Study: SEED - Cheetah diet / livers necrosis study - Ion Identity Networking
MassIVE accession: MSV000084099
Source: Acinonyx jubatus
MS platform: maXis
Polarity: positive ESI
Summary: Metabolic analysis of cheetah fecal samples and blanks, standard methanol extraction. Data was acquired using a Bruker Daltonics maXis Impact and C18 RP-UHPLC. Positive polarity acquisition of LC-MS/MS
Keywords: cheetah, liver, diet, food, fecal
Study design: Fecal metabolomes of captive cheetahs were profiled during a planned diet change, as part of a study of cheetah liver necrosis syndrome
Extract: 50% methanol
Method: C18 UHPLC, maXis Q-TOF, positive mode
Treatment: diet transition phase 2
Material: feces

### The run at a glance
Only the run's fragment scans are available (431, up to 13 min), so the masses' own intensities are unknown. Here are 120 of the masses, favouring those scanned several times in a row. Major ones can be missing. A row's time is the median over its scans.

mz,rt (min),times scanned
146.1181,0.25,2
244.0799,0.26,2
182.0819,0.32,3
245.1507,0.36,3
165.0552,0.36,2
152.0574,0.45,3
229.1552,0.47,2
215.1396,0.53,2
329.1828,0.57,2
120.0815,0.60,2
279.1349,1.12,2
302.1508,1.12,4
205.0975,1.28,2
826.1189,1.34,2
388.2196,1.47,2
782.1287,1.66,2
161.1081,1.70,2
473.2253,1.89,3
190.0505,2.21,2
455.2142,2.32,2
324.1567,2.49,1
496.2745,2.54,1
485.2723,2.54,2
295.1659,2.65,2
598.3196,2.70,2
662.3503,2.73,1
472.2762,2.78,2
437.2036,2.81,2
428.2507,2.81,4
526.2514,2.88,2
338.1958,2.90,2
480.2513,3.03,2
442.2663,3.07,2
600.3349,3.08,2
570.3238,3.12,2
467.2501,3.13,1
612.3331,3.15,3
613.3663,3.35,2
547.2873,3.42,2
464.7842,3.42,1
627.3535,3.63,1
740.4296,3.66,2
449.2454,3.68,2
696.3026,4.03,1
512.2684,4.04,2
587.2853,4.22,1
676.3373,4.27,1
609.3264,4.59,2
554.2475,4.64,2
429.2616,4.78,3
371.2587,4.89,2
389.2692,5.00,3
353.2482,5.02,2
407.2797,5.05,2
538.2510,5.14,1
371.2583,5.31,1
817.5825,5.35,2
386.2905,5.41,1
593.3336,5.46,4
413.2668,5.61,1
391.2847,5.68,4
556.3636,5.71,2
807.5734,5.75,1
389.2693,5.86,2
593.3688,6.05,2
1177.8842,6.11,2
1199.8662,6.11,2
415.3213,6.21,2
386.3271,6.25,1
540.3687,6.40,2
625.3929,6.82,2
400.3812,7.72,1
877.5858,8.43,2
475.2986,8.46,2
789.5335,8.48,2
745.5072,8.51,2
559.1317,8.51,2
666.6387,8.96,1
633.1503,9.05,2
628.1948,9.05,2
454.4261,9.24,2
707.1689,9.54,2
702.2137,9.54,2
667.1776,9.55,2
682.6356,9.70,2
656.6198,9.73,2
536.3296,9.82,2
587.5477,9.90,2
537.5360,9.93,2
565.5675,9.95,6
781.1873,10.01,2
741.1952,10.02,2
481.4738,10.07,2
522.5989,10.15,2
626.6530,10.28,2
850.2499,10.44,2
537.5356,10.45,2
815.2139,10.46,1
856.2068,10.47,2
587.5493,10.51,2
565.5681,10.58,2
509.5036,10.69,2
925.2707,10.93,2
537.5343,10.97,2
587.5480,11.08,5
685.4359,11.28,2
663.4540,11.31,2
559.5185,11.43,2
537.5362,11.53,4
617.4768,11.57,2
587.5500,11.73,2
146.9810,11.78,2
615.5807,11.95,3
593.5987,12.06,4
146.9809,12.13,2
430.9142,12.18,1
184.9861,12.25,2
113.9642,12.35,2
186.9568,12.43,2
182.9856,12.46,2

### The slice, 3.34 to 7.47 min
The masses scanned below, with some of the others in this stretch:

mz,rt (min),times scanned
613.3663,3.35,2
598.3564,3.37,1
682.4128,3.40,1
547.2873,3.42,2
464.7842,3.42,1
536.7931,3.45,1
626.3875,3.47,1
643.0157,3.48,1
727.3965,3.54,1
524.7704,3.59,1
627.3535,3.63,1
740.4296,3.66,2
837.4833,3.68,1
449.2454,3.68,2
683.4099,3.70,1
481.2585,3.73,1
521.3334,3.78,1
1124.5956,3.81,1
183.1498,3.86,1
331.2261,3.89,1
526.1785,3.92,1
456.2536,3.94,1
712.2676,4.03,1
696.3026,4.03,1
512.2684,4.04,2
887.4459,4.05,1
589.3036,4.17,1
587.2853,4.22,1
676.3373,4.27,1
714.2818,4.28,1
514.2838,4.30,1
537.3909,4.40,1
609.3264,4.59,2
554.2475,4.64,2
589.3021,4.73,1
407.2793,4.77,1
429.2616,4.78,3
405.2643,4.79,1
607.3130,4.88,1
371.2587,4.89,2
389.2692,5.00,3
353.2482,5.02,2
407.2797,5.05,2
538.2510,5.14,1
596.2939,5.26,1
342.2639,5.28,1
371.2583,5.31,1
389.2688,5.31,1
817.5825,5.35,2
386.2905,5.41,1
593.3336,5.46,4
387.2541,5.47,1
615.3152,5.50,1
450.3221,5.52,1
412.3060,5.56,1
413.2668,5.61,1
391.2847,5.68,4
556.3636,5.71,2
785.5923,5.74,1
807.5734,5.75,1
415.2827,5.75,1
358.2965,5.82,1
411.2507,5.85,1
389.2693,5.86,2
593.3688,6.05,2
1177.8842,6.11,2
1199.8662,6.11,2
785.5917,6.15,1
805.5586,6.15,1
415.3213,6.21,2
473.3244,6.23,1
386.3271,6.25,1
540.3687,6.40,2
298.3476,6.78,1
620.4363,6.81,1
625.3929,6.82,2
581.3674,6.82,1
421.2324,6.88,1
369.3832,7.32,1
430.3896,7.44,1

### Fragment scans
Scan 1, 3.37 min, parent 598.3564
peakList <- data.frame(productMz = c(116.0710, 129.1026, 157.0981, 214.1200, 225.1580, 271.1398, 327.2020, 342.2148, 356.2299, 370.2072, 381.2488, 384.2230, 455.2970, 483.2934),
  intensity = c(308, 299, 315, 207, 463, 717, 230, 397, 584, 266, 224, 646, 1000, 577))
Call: C27H48N7O8+; most likely C27H47N7O8 as [M+H]+. No structure assigned. (p = 0.79).
Peak formulas, by exact mass: m/z 116.0710 C5H10NO2+; m/z 129.1026 C6H13N2O+; m/z 157.0981 C7H13N2O2+; m/z 214.1200 C9H16N3O3+; m/z 327.2020 C14H31O8+; m/z 370.2072 C11H28N7O7+; m/z 483.2934 C22H39N6O6+

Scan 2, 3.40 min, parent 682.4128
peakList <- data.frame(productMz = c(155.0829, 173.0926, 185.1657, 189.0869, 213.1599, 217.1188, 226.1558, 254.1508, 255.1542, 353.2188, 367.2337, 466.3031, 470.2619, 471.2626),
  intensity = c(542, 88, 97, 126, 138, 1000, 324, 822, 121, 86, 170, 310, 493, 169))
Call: Ion formula probably C32H56N7O9+. (p = 0.58).
Peak formulas, by exact mass: m/z 155.0829 C7H11N2O2+; m/z 173.0926 C7H13N2O3+; m/z 185.1657 C10H21N2O+; m/z 189.0869 C7H13N2O4+; m/z 213.1599 C11H21N2O2+; m/z 217.1188 C9H17N2O4+; m/z 226.1558 C11H20N3O2+; m/z 254.1508 C12H20N3O3+; m/z 470.2619 C21H36N5O7+

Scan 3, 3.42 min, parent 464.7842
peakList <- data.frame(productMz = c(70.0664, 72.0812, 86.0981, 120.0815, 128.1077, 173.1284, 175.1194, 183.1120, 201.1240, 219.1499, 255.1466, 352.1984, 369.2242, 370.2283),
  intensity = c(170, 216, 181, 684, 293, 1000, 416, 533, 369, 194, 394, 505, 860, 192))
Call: By mass alone: 128.1077 C7H14NO+, 120.0815 C8H10N+, 72.0812 C4H10N+. Commonly read as 120.0815 (phenylalanine immonium), though other structures fit.

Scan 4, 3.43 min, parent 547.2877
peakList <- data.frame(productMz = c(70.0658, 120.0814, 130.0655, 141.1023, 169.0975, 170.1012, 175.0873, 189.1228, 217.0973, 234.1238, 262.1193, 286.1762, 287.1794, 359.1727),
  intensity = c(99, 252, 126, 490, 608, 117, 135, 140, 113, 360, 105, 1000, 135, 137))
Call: C26H39N6O7+; most likely C26H38N6O7 as [M+H]+. No structure assigned. (p = 0.98).
Peak formulas, by exact mass: m/z 70.0658 C4H8N+; m/z 120.0814 C8H10N+; m/z 130.0655 C9H8N+; m/z 141.1023 C7H13N2O+; m/z 169.0975 C8H13N2O2+; m/z 175.0873 C10H11N2O+; m/z 217.0973 C12H13N2O2+; m/z 234.1238 C12H16N3O2+; m/z 262.1193 C13H16N3O3+; m/z 359.1727 C18H23N4O4+
Chance of each structure for C26H38N6O7 [M+H]+: CC(NC(=O)C1CCCN1C(=O)C(Cc1ccccc1)NC(=O)C(N)CC(N)=O)C(=O)NC(C(=O)O)C(C)C (in silico) (23%); other (77%)

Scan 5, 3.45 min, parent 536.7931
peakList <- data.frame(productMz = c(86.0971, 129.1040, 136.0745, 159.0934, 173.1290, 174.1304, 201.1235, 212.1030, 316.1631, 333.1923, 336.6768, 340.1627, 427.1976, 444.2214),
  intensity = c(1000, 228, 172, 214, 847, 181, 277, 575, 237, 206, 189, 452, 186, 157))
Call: By mass alone: 86.0971 C5H12N+. Commonly read as 86.0971 (leucine or isoleucine immonium), though other structures fit.

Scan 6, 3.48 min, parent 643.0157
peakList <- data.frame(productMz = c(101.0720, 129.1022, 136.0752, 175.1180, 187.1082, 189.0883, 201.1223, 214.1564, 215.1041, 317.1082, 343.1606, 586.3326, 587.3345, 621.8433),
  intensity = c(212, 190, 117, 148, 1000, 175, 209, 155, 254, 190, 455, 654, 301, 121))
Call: By mass alone: 101.0720 C4H9N2O+.

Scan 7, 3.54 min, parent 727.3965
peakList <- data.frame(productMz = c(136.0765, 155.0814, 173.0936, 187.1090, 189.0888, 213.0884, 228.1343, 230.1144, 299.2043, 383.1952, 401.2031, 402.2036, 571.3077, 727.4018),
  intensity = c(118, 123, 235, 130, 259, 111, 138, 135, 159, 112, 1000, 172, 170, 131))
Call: By mass alone: 136.0765 C8H10NO+.

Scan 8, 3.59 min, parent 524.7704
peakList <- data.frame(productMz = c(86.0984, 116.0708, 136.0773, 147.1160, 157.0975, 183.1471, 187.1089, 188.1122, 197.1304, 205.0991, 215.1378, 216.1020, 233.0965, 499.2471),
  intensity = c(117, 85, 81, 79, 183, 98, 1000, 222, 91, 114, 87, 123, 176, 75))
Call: By mass alone: 116.0708 C5H10NO2+.

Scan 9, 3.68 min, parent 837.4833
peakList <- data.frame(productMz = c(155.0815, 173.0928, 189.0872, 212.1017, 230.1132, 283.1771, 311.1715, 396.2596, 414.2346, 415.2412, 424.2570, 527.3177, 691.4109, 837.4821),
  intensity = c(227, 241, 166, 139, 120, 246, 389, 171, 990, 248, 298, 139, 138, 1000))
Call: Tentatively CC(C)C(N)C(=O)N1CCCC1C(=O)NCC(=O)NC(C(=O)NCC(=O)NC(C(=O)N1CCCC1C(=O)NCC(=O)NC(C(=O)NCC(=O)O)C(C)C)C(C)C)C(C)C or a related isomer (C38H64N10O11, [M+H]+). (p = 0.50). Likely class: Polypeptides. This scan alone may not settle the call.
Peak formulas, by exact mass: m/z 155.0815 C7H11N2O2+; m/z 173.0928 C7H13N2O3+; m/z 189.0872 C7H13N2O4+; m/z 230.1132 C7H14N6O3+•; m/z 691.4109 C28H55N10O10+; m/z 837.4821 precursor
Chance of each structure for C38H64N10O11 [M+H]+: CC(C)C(N)C(=O)N1CCCC1C(=O)NCC(=O)NC(C(=O)NCC(=O)NC(C(=O)N1CCCC1C(=O)NCC(=O)NC(C(=O)NCC(=O)O)C(C)C)C(C)C)C(C)C (33%); other (67%)

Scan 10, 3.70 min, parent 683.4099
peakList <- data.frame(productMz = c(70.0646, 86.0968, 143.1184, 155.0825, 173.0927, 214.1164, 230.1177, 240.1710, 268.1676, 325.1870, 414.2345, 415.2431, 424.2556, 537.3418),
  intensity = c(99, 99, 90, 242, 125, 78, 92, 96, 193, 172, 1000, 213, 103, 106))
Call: C31H55N8O9+; most likely C31H54N8O9 as [M+H]+. No structure assigned. (p = 0.83). Likely class: Polypeptides.
Peak formulas, by exact mass: m/z 70.0646 C4H8N+; m/z 86.0968 C5H12N+; m/z 143.1184 C7H15N2O+; m/z 155.0825 C7H11N2O2+; m/z 173.0927 C7H13N2O3+; m/z 230.1177 C14H16NO2+; m/z 240.1710 C12H22N3O2+; m/z 268.1676 C13H22N3O3+

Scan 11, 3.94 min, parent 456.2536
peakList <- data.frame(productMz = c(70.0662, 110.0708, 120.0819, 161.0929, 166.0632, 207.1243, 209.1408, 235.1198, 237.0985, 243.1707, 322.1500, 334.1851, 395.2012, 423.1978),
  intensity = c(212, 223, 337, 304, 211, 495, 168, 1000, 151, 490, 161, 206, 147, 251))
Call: By mass alone: 161.0929 C6H13N2O3+, 120.0819 C8H10N+, 70.0662 C4H8N+. Commonly read as 120.0819 (phenylalanine immonium), 70.0662 (proline immonium), though other structures fit.

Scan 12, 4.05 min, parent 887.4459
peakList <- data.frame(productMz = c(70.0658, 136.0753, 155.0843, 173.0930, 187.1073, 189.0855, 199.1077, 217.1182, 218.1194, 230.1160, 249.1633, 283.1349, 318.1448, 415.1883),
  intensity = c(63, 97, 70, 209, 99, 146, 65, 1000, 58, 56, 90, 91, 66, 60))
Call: By mass alone: 70.0658 C4H8N+.

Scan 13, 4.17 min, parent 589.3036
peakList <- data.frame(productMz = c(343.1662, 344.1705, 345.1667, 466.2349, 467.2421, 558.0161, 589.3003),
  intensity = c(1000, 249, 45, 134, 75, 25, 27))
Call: Tentatively C=CC1=C(C)C(CC2=NC(=Cc3[nH]c(CC4NC(=O)C(C)=C4CC)c(C)c3CCC(=O)O)C(CCC(=O)O)=C2C)NC1=O (C33H40N4O6, [M+H]+). (p = 0.55).
Peak formulas, by exact mass: m/z 343.1662 C19H23N2O4+; m/z 466.2349 C26H32N3O5+; m/z 589.3003 precursor
Chance of each structure for C33H40N4O6 [M+H]+: C=CC1=C(C)C(CC2=NC(=Cc3[nH]c(CC4NC(=O)C(C)=C4CC)c(C)c3CCC(=O)O)C(CCC(=O)O)=C2C)NC1=O (55%); other (45%)

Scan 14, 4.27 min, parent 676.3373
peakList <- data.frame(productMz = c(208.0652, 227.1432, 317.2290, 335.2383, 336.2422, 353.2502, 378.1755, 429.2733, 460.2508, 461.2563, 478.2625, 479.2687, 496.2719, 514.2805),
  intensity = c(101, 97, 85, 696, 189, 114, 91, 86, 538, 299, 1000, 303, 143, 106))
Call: C32H54NO12S+; most likely C32H53NO12S as [M+H]+. No structure assigned. (p = 0.82).
Peak formulas, by exact mass: m/z 208.0652 C7H14NO4S+; m/z 227.1432 C16H19O+; m/z 317.2290 C24H29+; m/z 335.2383 C24H31O+; m/z 353.2502 C24H33O2+; m/z 496.2719 C29H38NO6+; m/z 514.2805 C29H40NO7+

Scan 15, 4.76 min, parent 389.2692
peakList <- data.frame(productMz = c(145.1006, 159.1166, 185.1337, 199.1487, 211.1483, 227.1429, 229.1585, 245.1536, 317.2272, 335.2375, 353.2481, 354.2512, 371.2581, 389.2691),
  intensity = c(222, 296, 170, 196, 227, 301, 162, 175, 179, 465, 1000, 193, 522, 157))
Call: Tentatively 7-Ketodeoxycholic acid, CC(CCC(=O)O)C1CCC2C3C(=O)CC4CC(O)CCC4(C)C3CC(O)C12C (C24H38O5, [M+H-H2O]+). (p = 0.68).
Peak formulas, by exact mass: m/z 159.1166 C12H15+; m/z 185.1337 C14H17+; m/z 199.1487 C15H19+; m/z 211.1483 C16H19+; m/z 227.1429 C16H19O+; m/z 229.1585 C16H21O+; m/z 245.1536 C16H21O2+; m/z 317.2272 C24H29+; m/z 335.2375 C24H31O+ (loss of 3 H2O); m/z 353.2481 C24H33O2+ (loss of 2 H2O); m/z 371.2581 C24H35O3+ (loss of H2O); m/z 389.2691 precursor
Chance of each structure: 7-Ketodeoxycholic acid, CC(CCC(=O)O)C1CCC2C3C(=O)CC4CC(O)CCC4(C)C3CC(O)C12C as [M+H-H2O]+ (68%); CC(CCC(=O)O)C1CCC2C3=CCC4CC(O)CCC4(C)C3=CC(O)C21C as [M+H]+ (4%); other (28%)

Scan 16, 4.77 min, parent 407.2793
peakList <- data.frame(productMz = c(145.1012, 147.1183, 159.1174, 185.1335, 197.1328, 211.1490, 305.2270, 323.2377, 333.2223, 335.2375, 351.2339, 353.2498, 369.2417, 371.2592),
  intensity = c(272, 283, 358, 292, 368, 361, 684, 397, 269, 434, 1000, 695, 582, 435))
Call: The ion is C24H39O5+. (p = 1.00).
Peak formulas, by exact mass: m/z 145.1012 C11H13+; m/z 147.1183 C11H15+; m/z 159.1174 C12H15+; m/z 185.1335 C14H17+; m/z 197.1328 C15H17+; m/z 211.1490 C16H19+; m/z 305.2270 C23H29+; m/z 323.2377 C23H31O+; m/z 335.2375 C24H31O+; m/z 353.2498 C24H33O2+ (loss of 3 H2O); m/z 371.2592 C24H35O3+ (loss of 2 H2O)

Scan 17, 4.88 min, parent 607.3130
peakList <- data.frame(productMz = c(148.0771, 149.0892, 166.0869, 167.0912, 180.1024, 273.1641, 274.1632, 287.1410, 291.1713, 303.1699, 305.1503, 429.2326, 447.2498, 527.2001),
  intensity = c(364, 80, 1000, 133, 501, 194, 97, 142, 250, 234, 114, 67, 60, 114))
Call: C33H43N4O7+; most likely C33H42N4O7 as [M+H]+. No structure assigned. (p = 0.71).
Peak formulas, by exact mass: m/z 148.0771 C9H10NO+; m/z 166.0869 C9H12NO2+; m/z 180.1024 C10H14NO2+; m/z 273.1641 C21H21+; m/z 287.1410 C16H19N2O3+; m/z 291.1713 C16H23N2O3+; m/z 305.1503 C16H21N2O4+; m/z 447.2498 C24H35N2O6+

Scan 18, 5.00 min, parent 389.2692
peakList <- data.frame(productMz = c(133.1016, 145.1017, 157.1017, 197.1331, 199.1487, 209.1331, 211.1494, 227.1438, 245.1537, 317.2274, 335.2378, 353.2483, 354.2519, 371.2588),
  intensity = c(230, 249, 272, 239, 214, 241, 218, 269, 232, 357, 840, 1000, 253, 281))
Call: The ion is C24H37O4+. (p = 1.00).
Peak formulas, by exact mass: m/z 133.1016 C10H13+; m/z 145.1017 C11H13+; m/z 157.1017 C12H13+; m/z 197.1331 C15H17+; m/z 199.1487 C15H19+; m/z 209.1331 C16H17+; m/z 211.1494 C16H19+; m/z 227.1438 C16H19O+; m/z 245.1537 C16H21O2+; m/z 317.2274 C24H29+; m/z 335.2378 C24H31O+ (loss of 3 H2O); m/z 353.2483 C24H33O2+ (loss of 2 H2O); m/z 371.2588 C24H35O3+ (loss of H2O)

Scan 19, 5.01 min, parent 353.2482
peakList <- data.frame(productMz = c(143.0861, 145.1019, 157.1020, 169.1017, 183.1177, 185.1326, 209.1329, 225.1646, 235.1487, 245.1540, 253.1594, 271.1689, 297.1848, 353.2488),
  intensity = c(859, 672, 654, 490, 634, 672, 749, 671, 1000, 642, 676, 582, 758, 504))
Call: The ion is C24H33O2+. Possibly formed in the source. (p = 1.00).
Peak formulas, by exact mass: m/z 143.0861 C11H11+; m/z 145.1019 C11H13+; m/z 157.1020 C12H13+; m/z 169.1017 C13H13+; m/z 183.1177 C14H15+; m/z 185.1326 C14H17+; m/z 209.1329 C16H17+; m/z 225.1646 C17H21+; m/z 235.1487 C18H19+; m/z 245.1540 C16H21O2+; m/z 253.1594 C18H21O+; m/z 271.1689 C18H23O2+ (loss of C6H10); m/z 297.1848 C20H25O2+ (loss of C4H8); m/z 353.2488 precursor

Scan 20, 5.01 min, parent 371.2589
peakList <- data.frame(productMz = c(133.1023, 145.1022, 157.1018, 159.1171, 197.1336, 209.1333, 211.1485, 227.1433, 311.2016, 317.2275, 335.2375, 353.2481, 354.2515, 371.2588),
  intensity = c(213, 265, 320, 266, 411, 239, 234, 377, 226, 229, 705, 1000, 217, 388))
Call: The ion is C24H35O3+. (p = 1.00). Likely class: Steroids and steroid derivatives. Possibly formed in the source.
Peak formulas, by exact mass: m/z 133.1023 C10H13+; m/z 145.1022 C11H13+; m/z 157.1018 C12H13+; m/z 159.1171 C12H15+; m/z 197.1336 C15H17+; m/z 209.1333 C16H17+; m/z 211.1485 C16H19+; m/z 227.1433 C16H19O+; m/z 311.2016 C21H27O2+ (loss of C3H8O); m/z 317.2275 C24H29+ (loss of 3 H2O); m/z 335.2375 C24H31O+ (loss of 2 H2O); m/z 353.2481 C24H33O2+ (loss of H2O); m/z 371.2588 precursor

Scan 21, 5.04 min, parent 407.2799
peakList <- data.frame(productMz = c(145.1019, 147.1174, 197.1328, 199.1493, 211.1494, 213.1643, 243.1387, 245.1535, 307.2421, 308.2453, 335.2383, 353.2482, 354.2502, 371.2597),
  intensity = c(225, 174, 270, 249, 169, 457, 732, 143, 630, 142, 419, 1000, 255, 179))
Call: This mass peaks at the same time as that of scan 15, and the two masses fit one molecule, C24H38O5, as [M+H-H2O]+ there and [M+H]+ here. Without that clue: Putatively 3-alpha-7-beta-12-keto (C24H38O5, [M+H]+): CC(CCC(=O)O)C1CCC2C3C(O)CC4CC(O)CCC4(C)C3CC(=O)C12C.
Peak formulas, by exact mass: m/z 145.1019 C11H13+; m/z 147.1174 C11H15+; m/z 197.1328 C15H17+; m/z 199.1493 C15H19+; m/z 211.1494 C16H19+; m/z 213.1643 C16H21+; m/z 245.1535 C16H21O2+; m/z 307.2421 C23H31+; m/z 335.2383 C24H31O+; m/z 353.2482 C24H33O2+ (loss of 3 H2O); m/z 371.2597 C24H35O3+ (loss of 2 H2O)

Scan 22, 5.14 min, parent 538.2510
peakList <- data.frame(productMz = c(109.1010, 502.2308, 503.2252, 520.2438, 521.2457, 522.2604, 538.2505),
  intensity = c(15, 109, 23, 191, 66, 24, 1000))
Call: Mass differences fit H2O to 520.2438, 2 H2O to 502.2308. By mass alone: 109.1010 C8H13+.

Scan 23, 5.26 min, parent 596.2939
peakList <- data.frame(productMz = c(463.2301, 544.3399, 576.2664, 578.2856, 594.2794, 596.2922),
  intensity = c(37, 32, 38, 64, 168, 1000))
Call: Ranked ion formulas (unconfirmed): C26H46NO14+, score 0.53. The first would be C26H45NO14 as [M+H]+. Mass differences fit H2O to 578.2856.

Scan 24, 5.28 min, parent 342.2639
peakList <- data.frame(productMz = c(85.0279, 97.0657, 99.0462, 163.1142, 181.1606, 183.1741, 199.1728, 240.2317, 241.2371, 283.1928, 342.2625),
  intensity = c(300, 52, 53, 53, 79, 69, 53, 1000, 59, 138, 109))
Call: The ion is C19H36NO4+. This scan alone may not settle the call.

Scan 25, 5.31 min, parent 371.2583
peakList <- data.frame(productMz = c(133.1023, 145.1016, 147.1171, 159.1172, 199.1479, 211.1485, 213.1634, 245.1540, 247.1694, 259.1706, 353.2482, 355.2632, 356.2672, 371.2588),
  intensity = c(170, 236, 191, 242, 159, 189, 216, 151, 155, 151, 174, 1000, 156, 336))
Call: The ion is C24H35O3+. (p = 1.00). Likely class: Steroids and steroid derivatives.
Peak formulas, by exact mass: m/z 133.1023 C10H13+; m/z 145.1016 C11H13+; m/z 147.1171 C11H15+; m/z 159.1172 C12H15+; m/z 199.1479 C15H19+; m/z 211.1485 C16H19+; m/z 245.1540 C16H21O2+; m/z 247.1694 C16H23O2+; m/z 259.1706 C17H23O2+; m/z 353.2482 C24H33O2+ (loss of H2O); m/z 371.2588 precursor

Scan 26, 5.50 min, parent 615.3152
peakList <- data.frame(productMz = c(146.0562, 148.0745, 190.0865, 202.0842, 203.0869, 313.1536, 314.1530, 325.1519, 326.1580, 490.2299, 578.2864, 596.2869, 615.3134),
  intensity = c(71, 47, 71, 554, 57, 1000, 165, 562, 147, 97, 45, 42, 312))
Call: Likely Urobilinogen, CCC1=C(C)C(Cc2[nH]c(Cc3[nH]c(CC4NC(=O)C(C)=C4CC)c(C)c3CCC(=O)O)c(CCC(=O)O)c2C)NC1=O (C33H44N4O6, [M+Na]+). (p = 0.72).
Peak formulas, by exact mass: m/z 146.0562 C4H8N3O3+; m/z 148.0745 C7H11NNaO+; m/z 190.0865 C11H12NO2+; m/z 202.0842 C10H13NNaO2+; m/z 615.3134 precursor
Chance of each structure for C33H44N4O6 [M+Na]+: Urobilinogen, CCC1=C(C)C(Cc2[nH]c(Cc3[nH]c(CC4NC(=O)C(C)=C4CC)c(C)c3CCC(=O)O)c(CCC(=O)O)c2C)NC1=O (72%); CCC1=C(C)C(Cc2[nH]c(Cc3[nH]c(CC4NC(=O)C(CC)=C4C)c(C)c3CCC(=O)O)c(CCC(=O)O)c2C)NC1=O (8%); other (20%)

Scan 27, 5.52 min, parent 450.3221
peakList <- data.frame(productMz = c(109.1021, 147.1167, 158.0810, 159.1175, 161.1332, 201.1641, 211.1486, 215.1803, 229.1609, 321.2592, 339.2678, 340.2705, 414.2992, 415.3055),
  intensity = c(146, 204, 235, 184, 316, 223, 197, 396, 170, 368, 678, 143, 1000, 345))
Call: The ion is C26H44NO5+. (p = 1.00). Likely class: Steroids and steroid derivatives.
Peak formulas, by exact mass: m/z 109.1021 C8H13+; m/z 147.1167 C11H15+; m/z 158.0810 C7H12NO3+; m/z 159.1175 C12H15+; m/z 161.1332 C12H17+; m/z 201.1641 C15H21+; m/z 211.1486 C16H19+; m/z 215.1803 C16H23+; m/z 321.2592 C24H33+

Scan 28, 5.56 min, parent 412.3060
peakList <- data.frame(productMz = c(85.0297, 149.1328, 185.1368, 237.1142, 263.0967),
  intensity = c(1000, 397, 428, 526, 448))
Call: Ion formula probably C23H42NO5+.

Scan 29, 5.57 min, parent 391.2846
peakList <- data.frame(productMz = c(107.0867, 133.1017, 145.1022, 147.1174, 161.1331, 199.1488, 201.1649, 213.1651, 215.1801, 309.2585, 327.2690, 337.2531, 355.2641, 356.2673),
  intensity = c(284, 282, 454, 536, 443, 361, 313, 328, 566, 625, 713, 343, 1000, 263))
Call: [M+H]+, C24H38O4, CC(CCC(=O)O)C1CCC2C3CCC4CC(O)CCC4(C)C3CC(=O)C12C, 12-Ketolithocholic acid [level 2].
Peak formulas, by exact mass: m/z 107.0867 C8H11+; m/z 133.1017 C10H13+; m/z 145.1022 C11H13+; m/z 147.1174 C11H15+; m/z 161.1331 C12H17+; m/z 199.1488 C15H19+; m/z 201.1649 C15H21+; m/z 213.1651 C16H21+; m/z 215.1801 C16H23+; m/z 309.2585 C23H33+; m/z 327.2690 C23H35O+ (loss of CH2O2 + H2O); m/z 337.2531 C24H33O+ (loss of 3 H2O); m/z 355.2641 C24H35O2+ (loss of 2 H2O)

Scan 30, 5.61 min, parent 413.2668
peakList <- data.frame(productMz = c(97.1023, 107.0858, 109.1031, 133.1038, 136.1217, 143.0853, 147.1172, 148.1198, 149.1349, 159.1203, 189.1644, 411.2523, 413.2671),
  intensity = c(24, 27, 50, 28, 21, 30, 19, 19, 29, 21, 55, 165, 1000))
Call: Elutes with scan 29, and the two masses fit one molecule, C24H38O4, as [M+H]+ there and [M+Na]+ here. The ion is then C24H38NaO4+.

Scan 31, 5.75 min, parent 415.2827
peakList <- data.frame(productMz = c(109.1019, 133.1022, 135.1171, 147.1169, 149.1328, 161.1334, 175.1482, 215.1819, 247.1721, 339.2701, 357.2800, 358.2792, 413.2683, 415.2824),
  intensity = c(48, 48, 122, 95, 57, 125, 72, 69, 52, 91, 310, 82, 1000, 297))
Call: The ion is C24H40NaO4+.

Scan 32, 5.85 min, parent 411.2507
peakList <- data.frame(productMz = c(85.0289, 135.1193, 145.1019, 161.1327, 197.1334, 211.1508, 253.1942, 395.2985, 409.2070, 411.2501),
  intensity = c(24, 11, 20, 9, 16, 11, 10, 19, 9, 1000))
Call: Tentatively 3,12-Diketocholanic acid, CC(CCC(=O)O)C1CCC2C3CCC4CC(=O)CCC4(C)C3CC(=O)C12C (C24H36O4, [M+Na]+). (p = 0.59). Likely class: Steroids and steroid derivatives. This scan alone may not settle the call.
Peak formulas, by exact mass: m/z 85.0289 C4H5O2+; m/z 145.1019 C11H13+; m/z 161.1327 C12H17+; m/z 197.1334 C15H17+; m/z 411.2501 precursor
Chance of each structure for C24H36O4 [M+Na]+: 3,12-Diketocholanic acid, CC(CCC(=O)O)C1CCC2C3CCC4CC(=O)CCC4(C)C3CC(=O)C12C (59%); CC(C=CC(=O)O)C1CCC2C3C(=O)CC4CC(O)CCC4(C)C3CCC12C (3%); other (38%)

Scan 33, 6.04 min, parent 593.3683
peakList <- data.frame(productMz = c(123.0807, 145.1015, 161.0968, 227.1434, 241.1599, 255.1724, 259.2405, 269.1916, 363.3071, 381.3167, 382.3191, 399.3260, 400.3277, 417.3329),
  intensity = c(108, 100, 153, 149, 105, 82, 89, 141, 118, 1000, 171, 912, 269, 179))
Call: C33H53O9+; most likely C33H52O9 as [M+H]+. No structure assigned. (p = 0.73).
Peak formulas, by exact mass: m/z 123.0807 C8H11O+; m/z 145.1015 C11H13+; m/z 161.0968 C11H13O+; m/z 227.1434 C16H19O+; m/z 241.1599 C17H21O+; m/z 269.1916 C19H25O+; m/z 363.3071 C27H39+; m/z 381.3167 C27H41O+; m/z 399.3260 C27H43O2+

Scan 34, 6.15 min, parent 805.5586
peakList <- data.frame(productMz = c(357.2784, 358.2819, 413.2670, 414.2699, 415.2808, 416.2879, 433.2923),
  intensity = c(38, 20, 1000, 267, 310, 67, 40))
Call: Tentatively CC(CCC(=O)O)C1CCC2C3C(O)CC4CC(OC(=O)CCC(C)C5CCC6C7C(O)CC8CC(O)CCC8(C)C7CC(O)C56C)CCC4(C)C3CCC12C or a related isomer (C48H78O8, [M+Na]+). This ion alone may not settle the call. (p = 0.51).
Peak formulas, by exact mass: m/z 413.2670 C24H38NaO4+

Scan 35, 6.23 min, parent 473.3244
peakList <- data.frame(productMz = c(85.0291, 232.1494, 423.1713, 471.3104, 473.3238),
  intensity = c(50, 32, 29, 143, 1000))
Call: The ion is C27H46NaO5+. This scan alone may not settle the call.

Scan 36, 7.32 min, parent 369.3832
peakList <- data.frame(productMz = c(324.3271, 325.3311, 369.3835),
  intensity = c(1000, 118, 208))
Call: [M+H]+ of C23H48N2O; probably Stearamidopropyl dimethylamine, CCCCCCCCCCCCCCCCCC(=O)NCCCN(C)C or a near isomer. (p = 0.80).
Peak formulas, by exact mass: m/z 324.3271 C21H42NO+ (loss of C2H7N); m/z 369.3835 precursor

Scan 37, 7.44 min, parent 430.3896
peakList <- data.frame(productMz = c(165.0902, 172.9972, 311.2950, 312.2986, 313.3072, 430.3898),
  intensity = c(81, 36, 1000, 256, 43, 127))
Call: Tentatively bis(2-hydroxyethyl)-methyl-(2-octadecanoyloxyethyl)azanium, CCCCCCCCCCCCCCCCCC(=O)OCC[N+](C)(CCO)CCO or a related isomer (C25H52NO4, [M]+). (p = 0.62).
Peak formulas, by exact mass: m/z 311.2950 C20H39O2+; m/z 430.3898 precursor

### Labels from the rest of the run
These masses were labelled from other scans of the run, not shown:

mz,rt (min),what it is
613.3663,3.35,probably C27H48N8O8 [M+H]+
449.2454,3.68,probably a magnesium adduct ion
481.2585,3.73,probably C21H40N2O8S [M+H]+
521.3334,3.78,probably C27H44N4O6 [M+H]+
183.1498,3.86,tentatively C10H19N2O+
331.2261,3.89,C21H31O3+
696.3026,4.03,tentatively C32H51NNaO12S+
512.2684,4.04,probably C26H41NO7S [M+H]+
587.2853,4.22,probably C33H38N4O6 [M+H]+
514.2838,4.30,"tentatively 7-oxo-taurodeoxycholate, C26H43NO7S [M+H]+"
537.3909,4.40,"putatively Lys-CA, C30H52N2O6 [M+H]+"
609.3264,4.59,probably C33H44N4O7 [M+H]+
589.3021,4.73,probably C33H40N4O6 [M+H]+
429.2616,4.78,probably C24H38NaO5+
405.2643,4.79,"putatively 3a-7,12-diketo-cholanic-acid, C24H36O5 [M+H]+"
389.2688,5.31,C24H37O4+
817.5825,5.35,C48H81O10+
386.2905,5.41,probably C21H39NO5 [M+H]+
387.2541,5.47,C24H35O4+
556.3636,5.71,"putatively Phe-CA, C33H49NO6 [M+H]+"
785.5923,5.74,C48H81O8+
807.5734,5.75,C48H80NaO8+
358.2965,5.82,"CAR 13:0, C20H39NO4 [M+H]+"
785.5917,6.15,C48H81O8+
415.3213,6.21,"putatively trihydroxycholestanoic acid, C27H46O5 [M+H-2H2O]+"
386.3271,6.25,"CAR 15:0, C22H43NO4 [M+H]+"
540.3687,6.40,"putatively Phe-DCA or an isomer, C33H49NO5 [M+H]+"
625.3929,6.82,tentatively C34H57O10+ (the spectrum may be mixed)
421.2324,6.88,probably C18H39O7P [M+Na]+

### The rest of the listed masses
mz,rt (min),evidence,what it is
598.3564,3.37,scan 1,probably C27H47N7O8 [M+H]+
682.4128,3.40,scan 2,tentatively C32H56N7O9+
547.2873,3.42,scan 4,probably C26H38N6O7 [M+H]+
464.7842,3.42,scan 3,unknown
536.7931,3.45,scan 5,unknown
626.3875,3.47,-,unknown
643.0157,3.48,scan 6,unknown
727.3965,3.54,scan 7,unknown
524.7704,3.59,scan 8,unknown
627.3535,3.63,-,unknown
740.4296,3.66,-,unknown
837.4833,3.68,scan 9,"tentatively CC(C)C(N)C(=O)N1CCCC1C(=O)NCC(=O)NC(C(=O)NCC(=O)NC(C(=O)N1CCCC1C(=O)NCC(=O)NC(C(=O)NCC(=O)O)C(C)C)C(C)C)C(C)C or an isomer, C38H64N10O11 [M+H]+"
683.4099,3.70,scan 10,probably C31H54N8O9 [M+H]+
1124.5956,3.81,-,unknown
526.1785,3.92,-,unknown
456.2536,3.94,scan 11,unknown
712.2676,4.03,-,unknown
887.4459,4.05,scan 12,unknown
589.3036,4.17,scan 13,"tentatively C=CC1=C(C)C(CC2=NC(=Cc3[nH]c(CC4NC(=O)C(C)=C4CC)c(C)c3CCC(=O)O)C(CCC(=O)O)=C2C)NC1=O, C33H40N4O6 [M+H]+"
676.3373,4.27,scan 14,probably C32H53NO12S [M+H]+
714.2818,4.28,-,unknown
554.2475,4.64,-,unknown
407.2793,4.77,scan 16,C24H39O5+
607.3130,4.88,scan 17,probably C33H42N4O7 [M+H]+
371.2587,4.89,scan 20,C24H35O3+
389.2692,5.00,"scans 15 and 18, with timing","tentatively 7-Ketodeoxycholic acid, C24H38O5 [M+H-H2O]+, though it may just be [M+H-H2O]+ of the molecule that gives 407.2797 (putatively 3-alpha-7-beta-12-keto)"
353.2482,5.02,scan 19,C24H33O2+
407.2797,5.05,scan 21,"putatively 3-alpha-7-beta-12-keto, C24H38O5 [M+H]+"
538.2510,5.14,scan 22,unknown
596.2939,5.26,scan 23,unknown
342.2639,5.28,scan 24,probably C19H36NO4+
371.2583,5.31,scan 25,C24H35O3+
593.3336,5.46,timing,probably [M+H]+ of the molecule that gives 615.3152 (likely Urobilinogen)
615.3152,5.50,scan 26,"likely Urobilinogen, C33H44N4O6 [M+Na]+"
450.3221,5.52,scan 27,C26H44NO5+
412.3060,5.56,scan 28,tentatively C23H42NO5+
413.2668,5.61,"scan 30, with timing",probably [M+Na]+ of the molecule that gives 391.2847 (putatively 12-Ketolithocholic acid)
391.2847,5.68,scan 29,"putatively 12-Ketolithocholic acid, C24H38O4 [M+H]+"
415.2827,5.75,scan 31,probably C24H40NaO4+
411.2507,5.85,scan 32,"tentatively 3,12-Diketocholanic acid, C24H36O4 [M+Na]+"
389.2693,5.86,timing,"probably [M+H]+ of the molecule that gives 411.2507 (tentatively 3,12-Diketocholanic acid)"
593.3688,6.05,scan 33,probably C33H52O9 [M+H]+
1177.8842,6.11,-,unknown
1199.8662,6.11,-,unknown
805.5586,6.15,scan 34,"tentatively CC(CCC(=O)O)C1CCC2C3C(O)CC4CC(OC(=O)CCC(C)C5CCC6C7C(O)CC8CC(O)CCC8(C)C7CC(O)C56C)CCC4(C)C3CCC12C or an isomer, C48H78O8 [M+Na]+"
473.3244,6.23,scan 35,probably C27H46NaO5+
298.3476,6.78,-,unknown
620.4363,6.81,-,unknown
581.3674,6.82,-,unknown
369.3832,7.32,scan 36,"likely Stearamidopropyl dimethylamine or an isomer, C23H48N2O [M+H]+, usually a lab contaminant"
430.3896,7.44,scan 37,"tentatively bis(2-hydroxyethyl)-methyl-(2-octadecanoyloxyethyl)azanium or an isomer, C25H52NO4 [M]+, usually a lab contaminant"

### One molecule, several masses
- At 5.50 min, 2 masses probably come from one molecule, likely Urobilinogen (C33H44N4O6): 615.3152 [M+Na]+ and 593.3336 [M+H]+.
- At 5.68 min, 2 masses probably come from one molecule, putatively 12-Ketolithocholic acid (C24H38O4): 391.2847 [M+H]+ and 413.2668 [M+Na]+.
- At 5.85 min, 2 masses probably come from one molecule, tentatively 3,12-Diketocholanic acid (C24H36O4): 411.2507 [M+Na]+ and 389.2693 [M+H]+.